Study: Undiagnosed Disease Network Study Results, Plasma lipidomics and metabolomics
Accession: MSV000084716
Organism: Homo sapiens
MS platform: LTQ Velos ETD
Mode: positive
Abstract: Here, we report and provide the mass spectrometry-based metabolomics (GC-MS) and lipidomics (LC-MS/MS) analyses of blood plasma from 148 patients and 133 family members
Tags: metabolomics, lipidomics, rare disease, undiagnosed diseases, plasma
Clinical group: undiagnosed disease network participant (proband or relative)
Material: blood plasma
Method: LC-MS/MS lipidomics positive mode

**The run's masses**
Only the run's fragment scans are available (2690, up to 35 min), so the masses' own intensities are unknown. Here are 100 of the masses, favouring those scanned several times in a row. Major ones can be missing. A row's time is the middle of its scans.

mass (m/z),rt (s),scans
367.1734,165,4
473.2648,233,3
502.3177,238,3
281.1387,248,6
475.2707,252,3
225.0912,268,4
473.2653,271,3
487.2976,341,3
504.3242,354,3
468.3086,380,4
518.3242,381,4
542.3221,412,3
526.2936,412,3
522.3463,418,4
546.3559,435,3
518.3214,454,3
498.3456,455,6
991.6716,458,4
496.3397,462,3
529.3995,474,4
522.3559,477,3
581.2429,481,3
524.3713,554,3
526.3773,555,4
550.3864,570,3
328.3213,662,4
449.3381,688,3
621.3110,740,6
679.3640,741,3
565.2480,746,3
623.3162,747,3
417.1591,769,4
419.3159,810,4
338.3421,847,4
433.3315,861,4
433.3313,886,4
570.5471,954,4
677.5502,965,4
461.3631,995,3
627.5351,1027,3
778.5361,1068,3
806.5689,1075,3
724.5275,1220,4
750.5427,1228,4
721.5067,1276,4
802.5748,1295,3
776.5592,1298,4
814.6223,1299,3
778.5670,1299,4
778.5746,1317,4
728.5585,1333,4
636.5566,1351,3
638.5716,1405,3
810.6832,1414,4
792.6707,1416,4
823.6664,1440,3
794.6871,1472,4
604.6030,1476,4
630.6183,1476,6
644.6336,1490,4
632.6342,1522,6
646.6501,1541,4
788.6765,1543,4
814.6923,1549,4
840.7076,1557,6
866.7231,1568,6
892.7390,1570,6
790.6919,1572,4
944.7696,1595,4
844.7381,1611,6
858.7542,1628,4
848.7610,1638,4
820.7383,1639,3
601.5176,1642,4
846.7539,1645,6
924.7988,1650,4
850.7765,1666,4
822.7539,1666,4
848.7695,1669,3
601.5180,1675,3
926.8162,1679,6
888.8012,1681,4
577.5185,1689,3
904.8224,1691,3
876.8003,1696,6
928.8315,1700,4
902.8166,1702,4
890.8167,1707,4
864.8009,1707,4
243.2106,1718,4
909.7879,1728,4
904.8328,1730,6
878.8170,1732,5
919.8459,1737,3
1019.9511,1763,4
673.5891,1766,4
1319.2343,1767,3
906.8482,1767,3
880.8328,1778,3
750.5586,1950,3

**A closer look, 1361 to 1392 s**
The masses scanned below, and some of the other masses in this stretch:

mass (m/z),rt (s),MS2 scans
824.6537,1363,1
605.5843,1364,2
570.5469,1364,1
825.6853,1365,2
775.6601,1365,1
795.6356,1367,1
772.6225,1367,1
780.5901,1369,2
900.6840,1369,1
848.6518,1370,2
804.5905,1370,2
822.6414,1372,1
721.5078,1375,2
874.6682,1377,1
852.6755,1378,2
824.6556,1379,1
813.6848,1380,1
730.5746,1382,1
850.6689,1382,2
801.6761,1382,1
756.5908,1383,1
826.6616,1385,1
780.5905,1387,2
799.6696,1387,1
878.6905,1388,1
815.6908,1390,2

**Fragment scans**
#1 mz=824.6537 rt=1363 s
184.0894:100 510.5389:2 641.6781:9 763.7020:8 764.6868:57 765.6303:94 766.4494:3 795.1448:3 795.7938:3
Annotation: Composition C48H91NO7P+; not identified further. A better scan would help confirm this. Much of the strong signal is not assigned to this ion.

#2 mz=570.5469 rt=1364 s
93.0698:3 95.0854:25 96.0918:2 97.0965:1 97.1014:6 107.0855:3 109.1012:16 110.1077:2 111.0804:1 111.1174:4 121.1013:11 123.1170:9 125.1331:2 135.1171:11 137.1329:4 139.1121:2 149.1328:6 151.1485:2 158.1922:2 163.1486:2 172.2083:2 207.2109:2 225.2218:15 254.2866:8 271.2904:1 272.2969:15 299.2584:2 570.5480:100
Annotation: Ion formula probably C35H72NO4+. A better scan would help confirm this. Confidence 0.73.
Peaks:
  570.5480: C35H72NO4+ precursor
  299.2584: C18H35O3+
  225.2218: C15H29O+
  207.2109: C15H27+
  163.1486: C12H19+
  151.1485: C11H19+
  149.1328: C11H17+
  139.1121: C9H15O+
  137.1329: C10H17+
  135.1171: C10H15+
  125.1331: C9H17+
  123.1170: C9H15+
  121.1013: C9H13+
  111.1174: C8H15+
  111.0804: C7H11O+
  109.1012: C8H13+
  107.0855: C8H11+
  97.1014: C7H13+
  95.0854: C7H11+
  93.0698: C7H9+

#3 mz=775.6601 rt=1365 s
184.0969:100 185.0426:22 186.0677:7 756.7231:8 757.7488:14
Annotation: A weak lead: PE-Cer 42:1;O2, C44H89N2O6P, [M+H]+. The selected precursor is its M+2 isotope peak. Confidence 0.59.

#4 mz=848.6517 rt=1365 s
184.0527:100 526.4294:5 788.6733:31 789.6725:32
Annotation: Likely formula C50H90NO7P ([M+H]+, ion C50H91NO7P+). A better scan would help confirm this. Confidence 0.75.

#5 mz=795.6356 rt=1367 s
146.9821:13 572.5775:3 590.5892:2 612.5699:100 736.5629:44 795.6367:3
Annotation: Likely formula C44H89N2O6P ([M+Na]+, ion C44H89N2NaO6P+). Confidence 0.76. Class: Sphingolipids.
Peaks:
  795.6367: C44H89N2NaO6P+ precursor
  736.5629: C41H80NNaO6P+ loss of C3H9N
  146.9821: C2H5NaO4P+

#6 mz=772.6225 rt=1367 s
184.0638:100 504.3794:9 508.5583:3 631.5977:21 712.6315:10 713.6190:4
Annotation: Ion formula probably C44H87NO7P+. A better scan would help confirm this.

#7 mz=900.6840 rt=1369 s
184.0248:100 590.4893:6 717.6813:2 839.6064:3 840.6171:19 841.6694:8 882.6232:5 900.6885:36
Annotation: Ion formula probably C54H95NO7P+. A better scan would help confirm this.

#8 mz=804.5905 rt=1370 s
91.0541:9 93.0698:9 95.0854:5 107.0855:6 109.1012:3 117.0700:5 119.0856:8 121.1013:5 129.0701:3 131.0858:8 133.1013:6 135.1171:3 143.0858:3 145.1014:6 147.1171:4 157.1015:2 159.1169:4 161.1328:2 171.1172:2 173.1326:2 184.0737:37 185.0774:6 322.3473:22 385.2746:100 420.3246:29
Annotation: Composition C47H83NO7P+; not identified further. Confidence 1.00.
Peaks:
  420.3246: C22H47NO4P+
  385.2746: C25H37O3+
  322.3473: C22H44N+
  184.0737: C5H15NO4P+
  145.1014: C11H13+
  133.1013: C10H13+
  131.0858: C10H11+
  121.1013: C9H13+
  119.0856: C9H11+
  117.0700: C9H9+
  107.0855: C8H11+
  95.0854: C7H11+
  93.0698: C7H9+
  91.0541: C7H7+

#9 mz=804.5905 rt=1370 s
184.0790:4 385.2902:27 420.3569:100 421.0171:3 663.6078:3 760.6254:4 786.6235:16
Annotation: Composition C47H83NO7P+; not identified further. A better scan would help confirm this.

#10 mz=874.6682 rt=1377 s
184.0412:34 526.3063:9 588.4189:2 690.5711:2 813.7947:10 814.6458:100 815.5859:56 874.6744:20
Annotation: Ion formula probably C52H93NO7P+. A better scan would help confirm this.

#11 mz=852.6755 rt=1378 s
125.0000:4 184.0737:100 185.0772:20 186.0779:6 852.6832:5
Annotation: Probably PC O-42:5, C50H92NO7P, as [M+H]+. The selected precursor is its M+2 isotope peak. Confidence 0.74.

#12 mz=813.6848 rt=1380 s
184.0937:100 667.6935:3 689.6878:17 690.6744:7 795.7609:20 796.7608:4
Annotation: Ion formula probably C47H94N2O6P+. A better scan would help confirm this.

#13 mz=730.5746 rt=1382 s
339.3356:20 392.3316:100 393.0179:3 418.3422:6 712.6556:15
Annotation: Ion formula probably C41H81NO7P+. A better scan would help confirm this. Confidence 0.89.
Peaks:
  392.3316: C28H42N+

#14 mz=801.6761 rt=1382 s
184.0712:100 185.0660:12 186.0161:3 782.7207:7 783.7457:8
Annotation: Ion formula probably C46H92N2O6P+. The selected precursor is its M+2 isotope peak.

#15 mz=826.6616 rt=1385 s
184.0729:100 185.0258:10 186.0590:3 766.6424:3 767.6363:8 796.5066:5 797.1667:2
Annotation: A weak lead: PC O-40:4, C48H90NO7P, [M+H]+. The selected precursor is its M+2 isotope peak. Confidence 0.60.

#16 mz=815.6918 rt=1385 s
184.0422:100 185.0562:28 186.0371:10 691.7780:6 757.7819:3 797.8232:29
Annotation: Ion formula probably C47H94N2O6P+. The selected precursor is its M+2 isotope peak.

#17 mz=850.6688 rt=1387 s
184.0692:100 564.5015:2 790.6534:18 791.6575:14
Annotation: Ion formula probably C50H93NO7P+. A better scan would help confirm this.

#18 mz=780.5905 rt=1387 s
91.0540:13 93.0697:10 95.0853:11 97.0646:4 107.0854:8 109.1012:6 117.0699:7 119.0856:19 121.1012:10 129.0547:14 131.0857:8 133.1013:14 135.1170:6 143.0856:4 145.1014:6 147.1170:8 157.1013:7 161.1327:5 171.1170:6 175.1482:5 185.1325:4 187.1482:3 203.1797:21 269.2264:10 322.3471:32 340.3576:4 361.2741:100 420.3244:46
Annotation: Composition C45H83NO7P+; not identified further. Confidence 1.00.
Peaks:
  420.3244: C22H47NO4P+
  361.2741: C23H37O3+
  340.3576: C22H46NO+
  322.3471: C22H44N+
  269.2264: C20H29+
  203.1797: C15H23+
  185.1325: C14H17+
  175.1482: C13H19+
  171.1170: C13H15+
  161.1327: C12H17+
  157.1013: C12H13+
  147.1170: C11H15+
  145.1014: C11H13+
  135.1170: C10H15+
  133.1013: C10H13+
  131.0857: C10H11+
  129.0547: C6H9O3+
  121.1012: C9H13+
  119.0856: C9H11+
  117.0699: C9H9+
  109.1012: C8H13+
  107.0854: C8H11+
  97.0646: C6H9O+
  95.0853: C7H11+
  93.0697: C7H9+
  91.0540: C7H7+

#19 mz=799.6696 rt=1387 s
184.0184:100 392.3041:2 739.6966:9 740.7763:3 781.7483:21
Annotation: Ion formula probably C46H92N2O6P+. A better scan would help confirm this.

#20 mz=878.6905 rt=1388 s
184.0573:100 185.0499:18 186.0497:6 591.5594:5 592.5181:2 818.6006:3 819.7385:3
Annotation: Ion formula probably C52H95NO7P+. The selected precursor is its M+2 isotope peak.

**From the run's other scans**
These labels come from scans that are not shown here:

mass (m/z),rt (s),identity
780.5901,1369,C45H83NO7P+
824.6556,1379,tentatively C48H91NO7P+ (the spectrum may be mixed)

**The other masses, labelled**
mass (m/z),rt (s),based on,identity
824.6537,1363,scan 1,probably C48H91NO7P+ (the spectrum may be mixed)
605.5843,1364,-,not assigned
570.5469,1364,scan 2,tentatively C35H72NO4+
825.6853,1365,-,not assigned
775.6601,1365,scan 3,perhaps an isotope peak of C44H90N2O6P+
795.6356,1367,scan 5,probably C44H89N2O6P [M+Na]+
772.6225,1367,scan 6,tentatively C44H87NO7P+
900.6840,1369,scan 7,tentatively C54H95NO7P+
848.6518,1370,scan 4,probably C50H90NO7P [M+H]+
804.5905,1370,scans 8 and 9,C47H83NO7P+
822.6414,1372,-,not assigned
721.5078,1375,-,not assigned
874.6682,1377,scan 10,tentatively C52H93NO7P+
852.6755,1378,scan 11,perhaps an isotope peak of C50H93NO7P+
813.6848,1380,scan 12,tentatively C47H94N2O6P+
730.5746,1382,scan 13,tentatively C41H81NO7P+
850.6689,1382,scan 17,tentatively C50H93NO7P+
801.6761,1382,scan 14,perhaps an isotope peak of C46H92N2O6P+
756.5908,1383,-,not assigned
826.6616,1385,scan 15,perhaps an isotope peak of C48H91NO7P+
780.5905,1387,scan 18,C45H83NO7P+
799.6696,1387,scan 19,tentatively C46H92N2O6P+
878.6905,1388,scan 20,perhaps an isotope peak of C52H95NO7P+
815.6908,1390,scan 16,perhaps an isotope peak of C47H94N2O6P+